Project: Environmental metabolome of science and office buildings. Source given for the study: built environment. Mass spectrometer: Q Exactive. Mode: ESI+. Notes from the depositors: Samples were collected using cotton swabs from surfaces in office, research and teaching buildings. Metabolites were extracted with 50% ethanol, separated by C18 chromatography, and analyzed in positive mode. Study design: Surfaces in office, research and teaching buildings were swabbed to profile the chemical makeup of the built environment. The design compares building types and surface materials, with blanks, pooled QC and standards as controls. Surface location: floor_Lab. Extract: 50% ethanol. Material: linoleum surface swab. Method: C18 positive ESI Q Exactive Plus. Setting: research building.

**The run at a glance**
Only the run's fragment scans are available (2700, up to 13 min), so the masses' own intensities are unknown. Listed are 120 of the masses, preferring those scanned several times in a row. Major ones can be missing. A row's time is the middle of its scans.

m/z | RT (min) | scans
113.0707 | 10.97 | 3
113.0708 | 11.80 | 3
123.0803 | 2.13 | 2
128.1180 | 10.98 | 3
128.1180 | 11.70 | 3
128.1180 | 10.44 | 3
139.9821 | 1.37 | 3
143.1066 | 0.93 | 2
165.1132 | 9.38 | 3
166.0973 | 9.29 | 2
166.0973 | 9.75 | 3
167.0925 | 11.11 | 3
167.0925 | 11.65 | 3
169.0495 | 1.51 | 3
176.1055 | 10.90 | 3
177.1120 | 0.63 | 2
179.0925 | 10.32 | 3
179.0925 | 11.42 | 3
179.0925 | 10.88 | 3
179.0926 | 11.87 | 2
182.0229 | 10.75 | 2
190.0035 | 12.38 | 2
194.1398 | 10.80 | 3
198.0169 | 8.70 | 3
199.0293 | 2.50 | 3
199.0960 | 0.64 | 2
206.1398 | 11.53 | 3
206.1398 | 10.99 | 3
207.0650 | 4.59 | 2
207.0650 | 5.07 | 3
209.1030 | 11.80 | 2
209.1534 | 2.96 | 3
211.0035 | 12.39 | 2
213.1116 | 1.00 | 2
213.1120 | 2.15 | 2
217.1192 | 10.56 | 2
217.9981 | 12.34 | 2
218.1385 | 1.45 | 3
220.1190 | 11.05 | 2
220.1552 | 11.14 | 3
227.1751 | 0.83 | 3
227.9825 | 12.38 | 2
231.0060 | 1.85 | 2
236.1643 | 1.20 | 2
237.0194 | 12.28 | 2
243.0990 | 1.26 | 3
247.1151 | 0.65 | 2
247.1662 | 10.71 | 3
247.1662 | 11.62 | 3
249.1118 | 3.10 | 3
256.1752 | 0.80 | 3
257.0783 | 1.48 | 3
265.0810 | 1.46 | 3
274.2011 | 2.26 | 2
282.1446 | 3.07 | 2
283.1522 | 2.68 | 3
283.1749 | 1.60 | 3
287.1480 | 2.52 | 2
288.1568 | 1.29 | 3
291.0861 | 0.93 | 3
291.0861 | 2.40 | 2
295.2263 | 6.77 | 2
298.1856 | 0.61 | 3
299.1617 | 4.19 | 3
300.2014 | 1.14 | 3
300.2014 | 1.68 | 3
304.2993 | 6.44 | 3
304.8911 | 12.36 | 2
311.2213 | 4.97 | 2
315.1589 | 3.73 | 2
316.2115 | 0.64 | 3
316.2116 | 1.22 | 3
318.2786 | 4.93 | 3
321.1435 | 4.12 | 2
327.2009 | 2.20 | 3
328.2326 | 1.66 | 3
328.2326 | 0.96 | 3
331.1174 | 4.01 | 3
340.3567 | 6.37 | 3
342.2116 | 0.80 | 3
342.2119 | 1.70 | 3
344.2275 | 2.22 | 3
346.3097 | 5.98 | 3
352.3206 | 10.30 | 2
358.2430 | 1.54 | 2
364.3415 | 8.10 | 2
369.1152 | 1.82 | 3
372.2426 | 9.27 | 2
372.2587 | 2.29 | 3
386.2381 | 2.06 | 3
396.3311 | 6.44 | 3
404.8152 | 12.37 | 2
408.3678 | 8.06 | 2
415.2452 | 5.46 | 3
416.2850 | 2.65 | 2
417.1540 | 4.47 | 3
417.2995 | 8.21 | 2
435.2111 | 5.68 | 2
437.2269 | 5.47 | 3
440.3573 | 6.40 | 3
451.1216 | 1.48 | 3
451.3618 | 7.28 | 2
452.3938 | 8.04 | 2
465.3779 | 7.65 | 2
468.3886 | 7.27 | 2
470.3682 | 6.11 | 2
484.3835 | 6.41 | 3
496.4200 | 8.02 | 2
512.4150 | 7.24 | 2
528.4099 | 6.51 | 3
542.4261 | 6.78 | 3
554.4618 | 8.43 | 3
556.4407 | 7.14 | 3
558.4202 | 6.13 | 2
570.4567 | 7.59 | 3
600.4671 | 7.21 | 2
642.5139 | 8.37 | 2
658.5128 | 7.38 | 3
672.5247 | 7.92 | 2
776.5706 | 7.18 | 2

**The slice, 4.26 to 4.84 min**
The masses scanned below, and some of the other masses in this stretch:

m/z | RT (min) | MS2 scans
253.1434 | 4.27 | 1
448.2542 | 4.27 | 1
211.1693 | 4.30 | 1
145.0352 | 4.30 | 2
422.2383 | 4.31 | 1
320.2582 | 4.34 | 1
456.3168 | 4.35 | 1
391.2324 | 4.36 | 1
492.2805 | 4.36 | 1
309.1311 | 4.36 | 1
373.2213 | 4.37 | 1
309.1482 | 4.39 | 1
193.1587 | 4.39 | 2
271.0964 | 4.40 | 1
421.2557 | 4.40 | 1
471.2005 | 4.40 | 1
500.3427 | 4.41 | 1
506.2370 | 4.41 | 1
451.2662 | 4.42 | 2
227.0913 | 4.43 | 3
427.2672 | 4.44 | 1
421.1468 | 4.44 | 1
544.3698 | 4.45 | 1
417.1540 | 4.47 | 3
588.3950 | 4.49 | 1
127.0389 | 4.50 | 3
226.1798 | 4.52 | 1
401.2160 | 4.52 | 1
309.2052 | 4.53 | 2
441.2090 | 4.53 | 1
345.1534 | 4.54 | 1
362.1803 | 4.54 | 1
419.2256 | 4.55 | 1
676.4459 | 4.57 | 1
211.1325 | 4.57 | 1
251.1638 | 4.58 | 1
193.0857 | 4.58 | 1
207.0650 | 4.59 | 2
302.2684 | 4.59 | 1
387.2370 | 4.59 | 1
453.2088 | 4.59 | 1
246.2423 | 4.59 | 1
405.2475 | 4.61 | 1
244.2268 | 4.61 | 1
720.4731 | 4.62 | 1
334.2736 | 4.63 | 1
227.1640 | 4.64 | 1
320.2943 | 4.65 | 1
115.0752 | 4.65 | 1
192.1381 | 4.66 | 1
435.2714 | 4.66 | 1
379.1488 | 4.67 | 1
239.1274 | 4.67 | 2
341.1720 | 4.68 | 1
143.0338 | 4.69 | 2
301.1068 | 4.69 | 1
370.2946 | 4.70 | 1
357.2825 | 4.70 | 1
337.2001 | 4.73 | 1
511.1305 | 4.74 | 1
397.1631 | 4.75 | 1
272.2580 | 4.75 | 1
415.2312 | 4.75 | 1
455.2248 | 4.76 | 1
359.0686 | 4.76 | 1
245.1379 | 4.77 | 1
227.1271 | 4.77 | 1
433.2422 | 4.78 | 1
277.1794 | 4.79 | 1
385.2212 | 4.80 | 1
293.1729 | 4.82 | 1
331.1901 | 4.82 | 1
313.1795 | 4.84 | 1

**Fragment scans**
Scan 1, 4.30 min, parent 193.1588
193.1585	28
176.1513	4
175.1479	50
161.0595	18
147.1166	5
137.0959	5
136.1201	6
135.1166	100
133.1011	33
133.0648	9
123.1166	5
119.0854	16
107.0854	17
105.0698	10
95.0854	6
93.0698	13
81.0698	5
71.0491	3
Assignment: Ion formula C13H21O+; adduct and structure open.
Assigned peaks:
- 193.1585: C13H21O+ (precursor)
- 175.1479: C13H19+ (H2O lost)
- 147.1166: C11H15+ (C2H6O lost)
- 137.0959: C9H13O+ (C4H8 lost)
- 135.1166: C10H15+ (C3H6O lost)
- 133.1011: C10H13+ (C3H8O lost)
- 123.1166: C9H15+ (C4H6O lost)
- 119.0854: C9H11+ (C4H10O lost)
- 107.0854: C8H11+ (C5H10O lost)
- 105.0698: C8H9+ (C5H12O lost)
- 95.0854: C7H11+ (C6H10O lost)
- 93.0698: C7H9+
- 81.0698: C6H9+

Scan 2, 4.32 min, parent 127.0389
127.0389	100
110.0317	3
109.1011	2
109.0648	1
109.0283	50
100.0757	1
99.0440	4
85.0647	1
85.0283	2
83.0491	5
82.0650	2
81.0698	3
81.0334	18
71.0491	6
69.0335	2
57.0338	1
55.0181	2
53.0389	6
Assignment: Ion formula C6H7O3+; adduct and structure open.
Assigned peaks:
- 127.0389: C6H7O3+ (precursor)
- 109.0283: C6H5O2+ (H2O lost)
- 99.0440: C5H7O2+ (CO lost)
- 85.0283: C4H5O2+ (C2H2O lost)
- 83.0491: C5H7O+ (CO2 lost)
- 81.0334: C5H5O+ (CH2O2 lost)
- 71.0491: C4H7O+ (C2O2 lost)
- 69.0335: C4H5O+ (C2H2O2 lost)
- 55.0181: C3H3O+ (C3H4O2 lost)
- 53.0389: C4H5+ (C2H2O3 lost)

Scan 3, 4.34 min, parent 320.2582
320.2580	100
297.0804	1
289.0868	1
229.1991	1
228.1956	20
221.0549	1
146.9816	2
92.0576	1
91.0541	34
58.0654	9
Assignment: C20H34NO2+; most likely C20H34NO2 as [M]+. No structure assigned. Class: Benzene and substituted derivatives.
Assigned peaks:
- 320.2580: C20H34NO2+ (precursor)
- 228.1956: C13H26NO2+ (C7H8 lost)
- 91.0541: C7H7+
- 58.0654: C3H8N+
Possible structures for C20H34NO2 [M]+ (probability):
- C[N+](C)(CCCCCCCCCCC(=O)O)Cc1ccccc1 (in silico) 0.17
- not listed 0.83

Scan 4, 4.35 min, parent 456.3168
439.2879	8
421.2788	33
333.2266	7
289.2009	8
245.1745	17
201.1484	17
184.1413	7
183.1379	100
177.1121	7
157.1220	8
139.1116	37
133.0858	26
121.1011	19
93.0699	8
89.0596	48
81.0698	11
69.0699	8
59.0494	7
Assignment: C21H46NO9+; most likely C21H42O9 as [M+NH4]+. No structure assigned.
Assigned peaks:
- 421.2788: C21H41O8+ (H2O + NH3 lost)
- 245.1745: C13H25O4+
- 201.1484: C11H21O3+
- 183.1379: C11H19O2+
- 177.1121: C8H17O4+
- 157.1220: C9H17O2+
- 139.1116: C9H15O+
- 133.0858: C6H13O3+
- 121.1011: C9H13+
- 93.0699: C7H9+
- 89.0596: C4H9O2+
- 81.0698: C6H9+
- 69.0699: C5H9+
- 59.0494: C3H7O+
Possible structures for C21H42O9 [M+NH4]+ (probability):
- O=C(CCCCCCCCO)OCCOCCOCCOCCOCCOCCO (in silico) 0.07
- O=C(O)CCCCCCCCOCCOCCOCCOCCOCCOCCO (in silico) 0.03
- not listed 0.90

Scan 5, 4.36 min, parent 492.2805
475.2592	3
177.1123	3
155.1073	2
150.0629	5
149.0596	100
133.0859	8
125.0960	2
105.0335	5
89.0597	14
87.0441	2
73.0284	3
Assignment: Tentatively O=C(OCCOCCOCCOCCOCCOCCOCCOCCO)c1ccccc1 (C23H38O10, [M+NH4]+). Class: Benzene and substituted derivatives.
Assigned peaks:
- 149.0596: C9H9O2+
- 133.0859: C6H13O3+
- 105.0335: C7H5O+
- 89.0597: C4H9O2+
Possible structures for C23H38O10 [M+NH4]+ (probability):
- O=C(OCCOCCOCCOCCOCCOCCOCCOCCO)c1ccccc1 0.69
- not listed 0.31

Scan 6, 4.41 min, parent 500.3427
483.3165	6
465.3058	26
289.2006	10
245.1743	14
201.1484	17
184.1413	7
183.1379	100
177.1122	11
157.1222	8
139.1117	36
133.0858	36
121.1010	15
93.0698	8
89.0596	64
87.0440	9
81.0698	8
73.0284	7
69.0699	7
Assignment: C23H50NO10+; most likely C23H46O10 as [M+NH4]+. No structure assigned.
Assigned peaks:
- 483.3165: C23H47O10+ (NH3 lost)
- 465.3058: C23H45O9+ (H2O + NH3 lost)
- 245.1743: C13H25O4+
- 201.1484: C11H21O3+
- 183.1379: C11H19O2+
- 177.1122: C8H17O4+
- 157.1222: C9H17O2+
- 139.1117: C9H15O+
- 133.0858: C6H13O3+
- 121.1010: C9H13+
- 93.0698: C7H9+
- 89.0596: C4H9O2+
- 87.0440: C4H7O2+
- 81.0698: C6H9+
- 73.0284: C3H5O2+
- 69.0699: C5H9+

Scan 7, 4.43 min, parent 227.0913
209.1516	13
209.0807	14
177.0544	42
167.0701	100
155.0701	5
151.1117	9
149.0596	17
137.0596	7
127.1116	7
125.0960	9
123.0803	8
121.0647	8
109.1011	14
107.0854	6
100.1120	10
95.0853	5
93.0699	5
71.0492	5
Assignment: C11H15O5+; most likely C11H14O5 as [M+H]+. No structure assigned.
Assigned peaks:
- 209.0807: C11H13O4+ (H2O lost)
- 177.0544: C10H9O3+
- 167.0701: C9H11O3+ (C2H4O2 lost)
- 155.0701: C8H11O3+ (C3H4O2 lost)
- 149.0596: C9H9O2+ (C2H6O3 lost)
- 137.0596: C8H9O2+ (C3H6O3 lost)
- 127.1116: C8H15O+ (C3O4 lost)
- 125.0960: C8H13O+
- 123.0803: C8H11O+
- 121.0647: C8H9O+
- 109.1011: C8H13+
- 107.0854: C8H11+
- 95.0853: C7H11+
- 93.0699: C7H9+
- 71.0492: C4H7O+

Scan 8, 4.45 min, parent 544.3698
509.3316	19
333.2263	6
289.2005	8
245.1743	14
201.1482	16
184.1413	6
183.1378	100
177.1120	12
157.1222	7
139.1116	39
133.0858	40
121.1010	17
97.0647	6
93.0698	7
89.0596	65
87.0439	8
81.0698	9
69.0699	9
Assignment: C25H54NO11+; most likely C25H50O11 as [M+NH4]+. No structure assigned.
Assigned peaks:
- 509.3316: C25H49O10+ (H2O + NH3 lost)
- 289.2005: C15H29O5+
- 245.1743: C13H25O4+
- 201.1482: C11H21O3+
- 183.1378: C11H19O2+
- 177.1120: C8H17O4+
- 157.1222: C9H17O2+
- 139.1116: C9H15O+
- 133.0858: C6H13O3+
- 121.1010: C9H13+
- 97.0647: C6H9O+
- 93.0698: C7H9+
- 89.0596: C4H9O2+
- 87.0439: C4H7O2+
- 81.0698: C6H9+
- 69.0699: C5H9+

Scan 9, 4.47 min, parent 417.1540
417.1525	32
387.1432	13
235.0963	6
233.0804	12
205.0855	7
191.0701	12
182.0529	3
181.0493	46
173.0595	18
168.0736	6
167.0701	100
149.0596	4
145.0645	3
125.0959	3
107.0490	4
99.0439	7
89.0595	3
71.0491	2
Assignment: Ion formula C22H25O8+; adduct and structure open. Class: Furanoid lignans.
Assigned peaks:
- 417.1525: C22H25O8+ (precursor)
- 387.1432: C21H23O7+ (CH2O lost)
- 235.0963: C13H15O4+
- 233.0804: C13H13O4+
- 205.0855: C12H13O3+
- 191.0701: C11H11O3+
- 181.0493: C9H9O4+
- 173.0595: C11H9O2+
- 167.0701: C9H11O3+
- 99.0439: C5H7O2+

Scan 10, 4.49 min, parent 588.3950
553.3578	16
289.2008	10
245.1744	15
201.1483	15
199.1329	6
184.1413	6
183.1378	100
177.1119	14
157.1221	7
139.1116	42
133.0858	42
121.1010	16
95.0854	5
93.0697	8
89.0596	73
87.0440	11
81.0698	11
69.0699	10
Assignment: C27H58NO12+; most likely C27H54O12 as [M+NH4]+. No structure assigned.
Assigned peaks:
- 553.3578: C27H53O11+ (H2O + NH3 lost)
- 289.2008: C15H29O5+
- 245.1744: C13H25O4+
- 201.1483: C11H21O3+
- 199.1329: C11H19O3+
- 183.1378: C11H19O2+
- 177.1119: C8H17O4+
- 157.1221: C9H17O2+
- 139.1116: C9H15O+
- 133.0858: C6H13O3+
- 121.1010: C9H13+
- 95.0854: C7H11+
- 93.0697: C7H9+
- 89.0596: C4H9O2+
- 87.0440: C4H7O2+
- 81.0698: C6H9+
- 69.0699: C5H9+

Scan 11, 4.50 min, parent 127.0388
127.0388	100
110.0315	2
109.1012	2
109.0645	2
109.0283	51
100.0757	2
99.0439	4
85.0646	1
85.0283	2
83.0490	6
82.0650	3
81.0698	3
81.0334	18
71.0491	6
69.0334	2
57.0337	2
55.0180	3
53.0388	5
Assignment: Ion formula C6H7O3+; adduct and structure open.
Assigned peaks:
- 127.0388: C6H7O3+ (precursor)
- 109.0283: C6H5O2+ (H2O lost)
- 99.0439: C5H7O2+ (CO lost)
- 83.0490: C5H7O+ (CO2 lost)
- 81.0334: C5H5O+ (CH2O2 lost)
- 71.0491: C4H7O+ (C2O2 lost)
- 55.0180: C3H3O+ (C3H4O2 lost)
- 53.0388: C4H5+ (C2H2O3 lost)

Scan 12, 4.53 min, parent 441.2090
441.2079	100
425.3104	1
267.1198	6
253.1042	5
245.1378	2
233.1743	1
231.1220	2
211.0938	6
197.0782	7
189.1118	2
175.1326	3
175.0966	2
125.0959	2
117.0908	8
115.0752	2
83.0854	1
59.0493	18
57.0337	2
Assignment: C20H34NaO9+; most likely C20H34O9 as [M+Na]+. No structure assigned.
Assigned peaks:
- 441.2079: C20H34NaO9+ (precursor)
- 267.1198: C12H20NaO5+
- 253.1042: C11H18NaO5+
- 245.1378: C12H21O5+
- 233.1743: C12H25O4+
- 231.1220: C11H19O5+
- 211.0938: C9H16NaO4+
- 197.0782: C8H14NaO4+
- 189.1118: C9H17O4+
- 175.1326: C9H19O3+
- 175.0966: C8H15O4+
- 125.0959: C8H13O+
- 117.0908: C6H13O2+
- 115.0752: C6H11O2+
- 83.0854: C6H11+
- 59.0493: C3H7O+
- 57.0337: C3H5O+

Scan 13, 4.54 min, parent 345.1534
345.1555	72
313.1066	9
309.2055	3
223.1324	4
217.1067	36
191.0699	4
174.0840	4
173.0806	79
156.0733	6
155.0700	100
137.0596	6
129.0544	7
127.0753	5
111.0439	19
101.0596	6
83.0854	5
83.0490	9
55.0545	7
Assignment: Ion formula C16H25O8+; adduct and structure open.
Assigned peaks:
- 345.1555: C16H25O8+ (precursor)
- 223.1324: C13H19O3+
- 217.1067: C10H17O5+
- 173.0806: C8H13O4+
- 155.0700: C8H11O3+
- 137.0596: C8H9O2+
- 129.0544: C6H9O3+
- 127.0753: C7H11O2+
- 111.0439: C6H7O2+
- 101.0596: C5H9O2+
- 83.0854: C6H11+
- 83.0490: C5H7O+
- 55.0545: C4H7+

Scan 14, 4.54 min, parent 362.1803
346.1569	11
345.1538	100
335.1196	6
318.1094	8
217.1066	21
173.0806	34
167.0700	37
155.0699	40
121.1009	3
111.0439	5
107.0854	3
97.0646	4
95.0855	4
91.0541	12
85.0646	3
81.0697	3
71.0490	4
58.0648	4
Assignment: C16H28NO8+; most likely C16H24O8 as [M+NH4]+. No structure assigned.
Assigned peaks:
- 345.1538: C16H25O8+ (NH3 lost)
- 217.1066: C10H17O5+
- 173.0806: C8H13O4+
- 167.0700: C9H11O3+
- 155.0699: C8H11O3+
- 111.0439: C6H7O2+
- 91.0541: C7H7+
Possible structures for C16H24O8 [M+NH4]+ (probability):
- 1,4,11,14-tetraoxacycloicosane-5,10,15,20-tetrone, O=C1CCCCC(=O)OCCOC(=O)CCCCC(=O)OCCO1 0.20
- CC1CC(=O)OC(C)CC(=O)OC(C)CC(=O)OC(C)CC(=O)O1 0.05
- not listed 0.75

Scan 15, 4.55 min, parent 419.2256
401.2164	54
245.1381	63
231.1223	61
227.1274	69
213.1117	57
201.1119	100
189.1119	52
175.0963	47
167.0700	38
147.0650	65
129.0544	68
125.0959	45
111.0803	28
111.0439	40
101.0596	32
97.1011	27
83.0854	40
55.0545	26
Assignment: Comes out with scan 12, and together they fit one molecule, C20H34O9, as [M+Na]+ there and [M+H]+ here. [M+H]+ of C20H34O9; a weak lead is (AA-BD)2 linear, O=C(O)CCCCC(=O)OCCCCOC(=O)CCCCC(=O)OCCCCO or something close to it.
Assigned peaks:
- 401.2164: C20H33O8+ (H2O lost)
- 245.1381: C12H21O5+
- 231.1223: C11H19O5+
- 227.1274: C12H19O4+
- 213.1117: C11H17O4+
- 201.1119: C10H17O4+
- 189.1119: C9H17O4+
- 175.0963: C8H15O4+
- 167.0700: C9H11O3+
- 147.0650: C6H11O4+
- 129.0544: C6H9O3+
- 125.0959: C8H13O+
- 111.0803: C7H11O+
- 111.0439: C6H7O2+
- 101.0596: C5H9O2+
- 97.1011: C7H13+
- 83.0854: C6H11+
- 55.0545: C4H7+
Possible structures for C20H34O9 [M+H]+ (probability):
- (AA-BD)2 linear, O=C(O)CCCCC(=O)OCCCCOC(=O)CCCCC(=O)OCCCCO 0.29
- not listed 0.71

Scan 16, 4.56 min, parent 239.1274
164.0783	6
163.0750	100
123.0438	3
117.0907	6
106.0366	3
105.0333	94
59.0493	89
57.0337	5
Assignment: C13H19O4+; most likely C13H18O4 as [M+H]+. No structure assigned.
Assigned peaks:
- 163.0750: C10H11O2+ (C3H8O2 lost)
- 117.0907: C6H13O2+
- 105.0333: C7H5O+
- 59.0493: C3H7O+
- 57.0337: C3H5O+
Possible structures for C13H18O4 [M+H]+ (probability):
- 2-[2-(2-methoxyethoxy)ethoxy]-1-phenylethanone, COCCOCCOCC(=O)c1ccccc1 0.14
- 1-(2-hydroxypropoxy)propan-2-yl benzoate, CC(O)COCC(C)OC(=O)c1ccccc1 0.09
- not listed 0.77

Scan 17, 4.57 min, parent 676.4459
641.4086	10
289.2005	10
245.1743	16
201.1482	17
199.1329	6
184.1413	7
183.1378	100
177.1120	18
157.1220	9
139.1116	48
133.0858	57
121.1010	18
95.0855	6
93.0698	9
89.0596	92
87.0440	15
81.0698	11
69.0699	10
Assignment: C31H66NO14+; most likely C31H62O14 as [M+NH4]+. No structure assigned.
Assigned peaks:
- 641.4086: C31H61O13+ (H2O + NH3 lost)
- 289.2005: C15H29O5+
- 245.1743: C13H25O4+
- 201.1482: C11H21O3+
- 199.1329: C11H19O3+
- 183.1378: C11H19O2+
- 177.1120: C8H17O4+
- 157.1220: C9H17O2+
- 139.1116: C9H15O+
- 133.0858: C6H13O3+
- 121.1010: C9H13+
- 95.0855: C7H11+
- 93.0698: C7H9+
- 89.0596: C4H9O2+
- 87.0440: C4H7O2+
- 81.0698: C6H9+
- 69.0699: C5H9+

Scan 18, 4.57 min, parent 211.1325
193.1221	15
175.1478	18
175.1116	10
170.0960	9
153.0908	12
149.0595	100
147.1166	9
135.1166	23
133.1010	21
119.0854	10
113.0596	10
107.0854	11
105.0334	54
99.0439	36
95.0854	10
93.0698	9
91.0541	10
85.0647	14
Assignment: Ion formula C12H19O3+; adduct and structure open.
Assigned peaks:
- 193.1221: C12H17O2+ (H2O lost)
- 175.1116: C12H15O+ (2 H2O lost)
- 153.0908: C9H13O2+ (C3H6O lost)
- 149.0595: C9H9O2+
- 147.1166: C11H15+ (CH2O2 + H2O lost)
- 135.1166: C10H15+ (C2H4O3 lost)
- 133.1010: C10H13+ (C2H6O3 lost)
- 119.0854: C9H11+ (C3H8O3 lost)
- 113.0596: C6H9O2+ (C6H10O lost)
- 107.0854: C8H11+
- 105.0334: C7H5O+
- 99.0439: C5H7O2+
- 95.0854: C7H11+
- 93.0698: C7H9+
- 91.0541: C7H7+
- 85.0647: C5H9O+

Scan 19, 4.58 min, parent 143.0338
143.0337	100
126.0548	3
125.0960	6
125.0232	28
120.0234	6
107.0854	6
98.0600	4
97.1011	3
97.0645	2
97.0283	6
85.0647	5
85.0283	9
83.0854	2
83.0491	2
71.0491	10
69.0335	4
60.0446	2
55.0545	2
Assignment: C6H7O4+; most likely C6H6O4 as [M+H]+. No structure assigned.
Assigned peaks:
- 143.0337: C6H7O4+ (precursor)
- 125.0232: C6H5O3+ (H2O lost)
- 97.0283: C5H5O2+ (CH2O2 lost)
- 85.0283: C4H5O2+ (C2H2O2 lost)
- 71.0491: C4H7O+ (C2O3 lost)
- 69.0335: C4H5O+ (C2H2O3 lost)
- 55.0545: C4H7+ (C2O4 lost)

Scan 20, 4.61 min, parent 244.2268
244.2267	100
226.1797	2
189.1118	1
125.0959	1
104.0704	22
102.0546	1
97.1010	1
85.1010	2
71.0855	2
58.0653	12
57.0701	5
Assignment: C14H30NO2+; most likely C14H29NO2 as [M+H]+. No structure assigned. Class: Carboxylic acids and derivatives.
Assigned peaks:
- 244.2267: C14H30NO2+ (precursor)
- 125.0959: C8H13O+
- 104.0704: C4H10NO2+
- 97.1010: C7H13+
- 85.1010: C6H13+
- 71.0855: C5H11+
- 58.0653: C3H8N+
- 57.0701: C4H9+

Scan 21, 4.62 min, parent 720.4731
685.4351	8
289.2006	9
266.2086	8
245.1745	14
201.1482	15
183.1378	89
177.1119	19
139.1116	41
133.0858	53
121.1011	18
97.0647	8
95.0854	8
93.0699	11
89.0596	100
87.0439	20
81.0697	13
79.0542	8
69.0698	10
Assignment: C33H70NO15+; most likely C33H66O15 as [M+NH4]+. No structure assigned.
Assigned peaks:
- 685.4351: C33H65O14+ (H2O + NH3 lost)
- 289.2006: C15H29O5+
- 245.1745: C13H25O4+
- 201.1482: C11H21O3+
- 183.1378: C11H19O2+
- 177.1119: C8H17O4+
- 139.1116: C9H15O+
- 133.0858: C6H13O3+
- 121.1011: C9H13+
- 97.0647: C6H9O+
- 95.0854: C7H11+
- 93.0699: C7H9+
- 89.0596: C4H9O2+
- 87.0439: C4H7O2+
- 81.0697: C6H9+
- 79.0542: C6H7+
- 69.0698: C5H9+

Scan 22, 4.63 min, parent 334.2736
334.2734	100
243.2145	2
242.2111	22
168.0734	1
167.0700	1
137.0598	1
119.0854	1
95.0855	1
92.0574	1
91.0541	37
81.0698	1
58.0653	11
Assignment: C21H36NO2+; most likely C21H36NO2 as [M]+. No structure assigned. Class: Benzene and substituted derivatives.
Assigned peaks:
- 334.2734: C21H36NO2+ (precursor)
- 242.2111: C14H28NO2+ (C7H8 lost)
- 91.0541: C7H7+
- 58.0653: C3H8N+
Possible structures for C21H36NO2 [M]+ (probability):
- C[N+](C)(CCCCCCCCCCCC(=O)O)Cc1ccccc1 (in silico) 0.22
- not listed 0.78

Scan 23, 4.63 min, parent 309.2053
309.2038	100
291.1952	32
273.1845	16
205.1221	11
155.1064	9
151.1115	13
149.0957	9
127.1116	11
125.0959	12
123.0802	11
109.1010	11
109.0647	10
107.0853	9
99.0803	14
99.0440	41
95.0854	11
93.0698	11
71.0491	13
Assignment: Ion formula C18H29O4+; adduct and structure open.
Assigned peaks:
- 309.2038: C18H29O4+ (precursor)
- 291.1952: C18H27O3+ (H2O lost)
- 273.1845: C18H25O2+ (2 H2O lost)
- 205.1221: C13H17O2+
- 155.1064: C9H15O2+
- 151.1115: C10H15O+
- 149.0957: C10H13O+
- 127.1116: C8H15O+
- 125.0959: C8H13O+
- 123.0802: C8H11O+
- 109.1010: C8H13+
- 109.0647: C7H9O+
- 107.0853: C8H11+
- 99.0803: C6H11O+
- 99.0440: C5H7O2+
- 95.0854: C7H11+
- 93.0698: C7H9+
- 71.0491: C4H7O+

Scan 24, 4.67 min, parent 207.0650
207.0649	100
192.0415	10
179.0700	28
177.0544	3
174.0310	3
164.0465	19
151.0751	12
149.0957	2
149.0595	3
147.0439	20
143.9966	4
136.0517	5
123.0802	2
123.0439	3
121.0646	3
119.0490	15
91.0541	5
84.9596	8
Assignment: C11H11O4+; most likely C11H10O4 as [M+H]+. No structure assigned.
Assigned peaks:
- 207.0649: C11H11O4+ (precursor)
- 192.0415: C10H8O4+•
- 179.0700: C10H11O3+ (CO lost)
- 177.0544: C10H9O3+ (CH2O lost)
- 174.0310: C10H6O3+•
- 164.0465: C9H8O3+•
- 151.0751: C9H11O2+ (C2O2 lost)
- 149.0595: C9H9O2+ (C2H2O2 lost)
- 147.0439: C9H7O2+ (C2H4O2 lost)
- 136.0517: C8H8O2+•
- 123.0802: C8H11O+ (C3O3 lost)
- 123.0439: C7H7O2+ (C4H4O2 lost)
- 121.0646: C8H9O+ (C3H2O3 lost)
- 119.0490: C8H7O+ (C3H4O3 lost)
- 91.0541: C7H7+

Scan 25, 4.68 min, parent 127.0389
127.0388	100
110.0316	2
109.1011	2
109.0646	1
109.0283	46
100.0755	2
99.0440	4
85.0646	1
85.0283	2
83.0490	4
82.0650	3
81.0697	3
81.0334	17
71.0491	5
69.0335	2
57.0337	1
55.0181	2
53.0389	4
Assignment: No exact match. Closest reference: 3,4-dihydroxyphenylglycol, OCC(O)c1ccc(O)c(O)c1 ([M+H-H2O]+ 153.0546), shifted by -26.0157 (-C2H2). Ion formula C6H7O3+. Treat the relationship as a lead only.
Assigned peaks:
- 127.0388: C6H7O3+ (precursor)
- 109.0283: C6H5O2+ (H2O lost)
- 99.0440: C5H7O2+ (CO lost)
- 85.0283: C4H5O2+ (C2H2O lost)
- 83.0490: C5H7O+ (CO2 lost)
- 81.0334: C5H5O+ (CH2O2 lost)
- 71.0491: C4H7O+ (C2O2 lost)
- 69.0335: C4H5O+ (C2H2O2 lost)
- 57.0337: C3H5O+ (C3H2O2 lost)
- 53.0389: C4H5+ (C2H2O3 lost)

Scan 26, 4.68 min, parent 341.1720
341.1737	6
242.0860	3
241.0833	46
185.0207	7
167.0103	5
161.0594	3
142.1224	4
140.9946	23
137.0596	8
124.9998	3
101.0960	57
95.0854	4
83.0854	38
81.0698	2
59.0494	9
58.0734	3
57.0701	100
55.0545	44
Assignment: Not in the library, but it fragments like Bis(2-butoxyethyl) hydrogen phosphate (CCCCOCCOP(=O)(O)OCCOCCCC) offset by +42.0106 = +C2H2O. That gives C14H29O7P ([M+H]+). The formula is firmer than the structure.
Assigned peaks:
- 341.1737: C14H30O7P+ (precursor)
- 241.0833: C8H18O6P+
- 185.0207: C4H10O6P+
- 140.9946: C2H6O5P+
- 101.0960: C6H13O+
- 83.0854: C6H11+
- 59.0494: C3H7O+
- 57.0701: C4H9+
- 55.0545: C4H7+

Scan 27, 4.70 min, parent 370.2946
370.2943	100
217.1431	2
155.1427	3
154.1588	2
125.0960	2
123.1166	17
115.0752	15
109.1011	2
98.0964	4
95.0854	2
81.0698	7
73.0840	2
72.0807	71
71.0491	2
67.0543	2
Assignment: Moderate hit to Methyl 1,2,2,6,6-pentamethyl-4-piperidinyl sebacate, COC(=O)CCCCCCCCC(=O)OC1CC(C)(C)N(C)C(C)(C)C1; C21H39NO4 as [M+H]+. The formula is firmer than the structure.
Assigned peaks:
- 370.2943: C21H40NO4+ (precursor)
- 154.1588: C10H20N+
- 123.1166: C9H15+
- 98.0964: C6H12N+
- 95.0854: C7H11+
- 81.0698: C6H9+
- 72.0807: C4H10N+
- 67.0543: C5H7+

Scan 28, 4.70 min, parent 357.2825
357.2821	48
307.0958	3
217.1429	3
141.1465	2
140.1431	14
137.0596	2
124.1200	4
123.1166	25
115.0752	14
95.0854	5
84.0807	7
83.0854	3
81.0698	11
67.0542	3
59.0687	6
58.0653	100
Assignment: C20H38NO4+; most likely C20H37NO4 as [M+H]+. No structure assigned. Class: Fatty Acyls. The selected precursor is its M+1 isotope peak.

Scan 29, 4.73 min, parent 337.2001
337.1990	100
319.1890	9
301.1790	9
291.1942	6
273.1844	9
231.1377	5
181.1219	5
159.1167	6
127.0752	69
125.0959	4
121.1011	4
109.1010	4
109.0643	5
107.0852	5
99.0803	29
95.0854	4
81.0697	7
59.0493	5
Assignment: Best ion formula, uncertain: C19H29O5+.
Assigned peaks:
- 337.1990: C19H29O5+ (precursor)
- 319.1890: C19H27O4+ (H2O lost)
- 301.1790: C19H25O3+ (2 H2O lost)
- 291.1942: C18H27O3+ (CH2O2 lost)
- 273.1844: C18H25O2+ (CH2O2 + H2O lost)
- 231.1377: C15H19O2+
- 181.1219: C11H17O2+
- 159.1167: C12H15+
- 127.0752: C7H11O2+
- 125.0959: C8H13O+
- 121.1011: C9H13+
- 109.1010: C8H13+
- 109.0643: C7H9O+
- 107.0852: C8H11+
- 99.0803: C6H11O+
- 95.0854: C7H11+
- 81.0697: C6H9+
- 59.0493: C3H7O+

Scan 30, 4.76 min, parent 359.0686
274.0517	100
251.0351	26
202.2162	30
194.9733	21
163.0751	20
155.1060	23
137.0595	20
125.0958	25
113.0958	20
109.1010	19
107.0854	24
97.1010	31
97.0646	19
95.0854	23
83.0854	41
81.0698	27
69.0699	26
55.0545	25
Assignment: By mass alone: 155.1060 C9H15O2+, 137.0595 C8H9O2+, 125.0958 C8H13O+, 113.0958 C7H13O+, 109.1010 C8H13+, 107.0854 C8H11+, 97.1010 C7H13+, 97.0646 C6H9O+, 95.0854 C7H11+, 83.0854 C6H11+, 81.0698 C6H9+, 69.0699 C5H9+, 55.0545 C4H7+.

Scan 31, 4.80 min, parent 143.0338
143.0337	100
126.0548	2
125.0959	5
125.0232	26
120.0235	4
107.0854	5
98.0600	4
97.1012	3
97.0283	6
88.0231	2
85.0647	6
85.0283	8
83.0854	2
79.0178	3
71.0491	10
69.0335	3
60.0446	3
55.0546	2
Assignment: C6H7O4+; most likely C6H6O4 as [M+H]+. No structure assigned.
Assigned peaks:
- 143.0337: C6H7O4+ (precursor)
- 125.0232: C6H5O3+ (H2O lost)
- 97.0283: C5H5O2+ (CH2O2 lost)
- 85.0283: C4H5O2+ (C2H2O2 lost)
- 79.0178: C5H3O+ (CH2O2 + H2O lost)
- 71.0491: C4H7O+ (C2O3 lost)
- 69.0335: C4H5O+ (C2H2O3 lost)
- 55.0546: C4H7+ (C2O4 lost)

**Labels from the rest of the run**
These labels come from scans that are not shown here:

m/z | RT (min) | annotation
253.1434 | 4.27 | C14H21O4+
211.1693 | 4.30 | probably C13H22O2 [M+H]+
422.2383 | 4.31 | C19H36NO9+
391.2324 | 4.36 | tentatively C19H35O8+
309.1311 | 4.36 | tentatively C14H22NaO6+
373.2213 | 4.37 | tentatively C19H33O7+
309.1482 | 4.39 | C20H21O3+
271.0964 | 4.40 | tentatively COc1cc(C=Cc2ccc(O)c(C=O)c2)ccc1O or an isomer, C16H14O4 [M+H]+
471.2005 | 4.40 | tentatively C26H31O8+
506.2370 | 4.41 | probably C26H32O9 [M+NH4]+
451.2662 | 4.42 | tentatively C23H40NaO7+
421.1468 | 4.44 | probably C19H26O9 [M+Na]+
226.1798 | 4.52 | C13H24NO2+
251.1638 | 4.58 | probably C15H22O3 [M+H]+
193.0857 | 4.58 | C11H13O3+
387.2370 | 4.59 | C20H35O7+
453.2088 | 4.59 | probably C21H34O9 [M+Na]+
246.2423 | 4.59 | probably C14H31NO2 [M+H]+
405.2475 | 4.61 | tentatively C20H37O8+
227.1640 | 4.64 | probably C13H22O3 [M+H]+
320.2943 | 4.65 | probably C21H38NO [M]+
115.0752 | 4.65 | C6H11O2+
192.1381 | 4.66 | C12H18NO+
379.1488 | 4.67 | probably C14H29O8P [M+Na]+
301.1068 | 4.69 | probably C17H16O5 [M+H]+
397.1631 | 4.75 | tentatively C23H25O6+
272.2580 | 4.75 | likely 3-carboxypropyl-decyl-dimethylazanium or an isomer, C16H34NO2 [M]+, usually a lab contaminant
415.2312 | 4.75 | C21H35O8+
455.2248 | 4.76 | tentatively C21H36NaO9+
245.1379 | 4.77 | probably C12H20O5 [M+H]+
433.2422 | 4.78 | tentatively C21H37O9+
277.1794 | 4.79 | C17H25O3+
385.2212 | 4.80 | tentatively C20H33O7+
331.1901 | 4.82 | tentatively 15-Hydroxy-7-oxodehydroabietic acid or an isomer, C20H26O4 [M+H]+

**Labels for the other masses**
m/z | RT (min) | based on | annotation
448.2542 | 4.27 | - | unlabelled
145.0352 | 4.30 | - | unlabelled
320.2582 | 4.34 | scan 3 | probably C20H34NO2 [M]+
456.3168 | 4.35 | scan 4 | probably C21H42O9 [M+NH4]+
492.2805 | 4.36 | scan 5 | tentatively O=C(OCCOCCOCCOCCOCCOCCOCCOCCO)c1ccccc1, C23H38O10 [M+NH4]+, usually a lab contaminant
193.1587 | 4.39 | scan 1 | C13H21O+
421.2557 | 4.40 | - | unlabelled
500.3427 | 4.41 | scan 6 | probably C23H46O10 [M+NH4]+
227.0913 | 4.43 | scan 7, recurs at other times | probably C11H14O5 [M+H]+ (perhaps background, or a peak's tail)
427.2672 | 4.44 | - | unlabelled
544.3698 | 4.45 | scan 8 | probably C25H50O11 [M+NH4]+
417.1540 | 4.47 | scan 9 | C22H25O8+
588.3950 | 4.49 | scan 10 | probably C27H54O12 [M+NH4]+
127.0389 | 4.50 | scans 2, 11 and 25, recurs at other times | C6H7O3+ (perhaps background, or a peak's tail)
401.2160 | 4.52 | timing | probably [M+H-H2O]+ of the molecule that gives 419.2256 (tentatively (AA-BD)2 linear or an isomer), usually a lab contaminant
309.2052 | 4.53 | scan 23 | C18H29O4+
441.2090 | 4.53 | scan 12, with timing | probably [M+Na]+ of the molecule that gives 419.2256 (tentatively (AA-BD)2 linear or an isomer), usually a lab contaminant
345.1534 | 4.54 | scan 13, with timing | probably [M+H]+ of the molecule that gives 362.1803 (C16H24O8)
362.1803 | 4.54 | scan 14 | probably C16H24O8 [M+NH4]+
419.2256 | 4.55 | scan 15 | tentatively (AA-BD)2 linear or an isomer, C20H34O9 [M+H]+, usually a lab contaminant
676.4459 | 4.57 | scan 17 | probably C31H62O14 [M+NH4]+
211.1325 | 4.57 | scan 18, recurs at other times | C12H19O3+ (perhaps background, or a peak's tail)
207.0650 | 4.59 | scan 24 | probably C11H10O4 [M+H]+
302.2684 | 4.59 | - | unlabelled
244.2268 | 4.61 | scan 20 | probably C14H29NO2 [M+H]+
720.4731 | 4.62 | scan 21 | probably C33H66O15 [M+NH4]+
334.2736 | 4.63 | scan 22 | probably C21H36NO2 [M]+
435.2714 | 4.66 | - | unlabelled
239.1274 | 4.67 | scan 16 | probably C13H18O4 [M+H]+
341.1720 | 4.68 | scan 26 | probably C14H29O7P [M+H]+
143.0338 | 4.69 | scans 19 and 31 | probably C6H6O4 [M+H]+
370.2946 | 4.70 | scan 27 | tentatively Methyl 1,2,2,6,6-pentamethyl-4-piperidinyl sebacate or an isomer, C21H39NO4 [M+H]+, usually a lab contaminant
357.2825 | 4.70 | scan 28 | perhaps an isotope peak of C20H38NO4+
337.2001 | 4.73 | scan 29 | tentatively C19H29O5+
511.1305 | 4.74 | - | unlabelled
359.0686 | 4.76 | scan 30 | unlabelled
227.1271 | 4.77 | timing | probably [M+H-H2O]+ of the molecule that gives 245.1379 (C12H20O5)
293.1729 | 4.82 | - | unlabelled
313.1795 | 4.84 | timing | probably [M+H-H2O]+ of the molecule that gives 331.1901 (tentatively 15-Hydroxy-7-oxodehydroabietic acid or an isomer)

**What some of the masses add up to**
- At 4.54 min, 2 masses probably come from one molecule, C16H24O8: 362.1803 [M+NH4]+ and 345.1534 [M+H]+.
- At 4.55 min, 3 masses probably come from one molecule, tentatively (AA-BD)2 linear or an isomer (C20H34O9), usually a lab contaminant: 419.2256 [M+H]+, 441.2090 [M+Na]+ and 401.2160 [M+H-H2O]+.
- At 4.77 min, 2 masses probably come from one molecule, C12H20O5: 245.1379 [M+H]+ and 227.1271 [M+H-H2O]+.
- At 4.82 min, 2 masses probably come from one molecule, tentatively 15-Hydroxy-7-oxodehydroabietic acid or an isomer (C20H26O4): 331.1901 [M+H]+ and 313.1795 [M+H-H2O]+.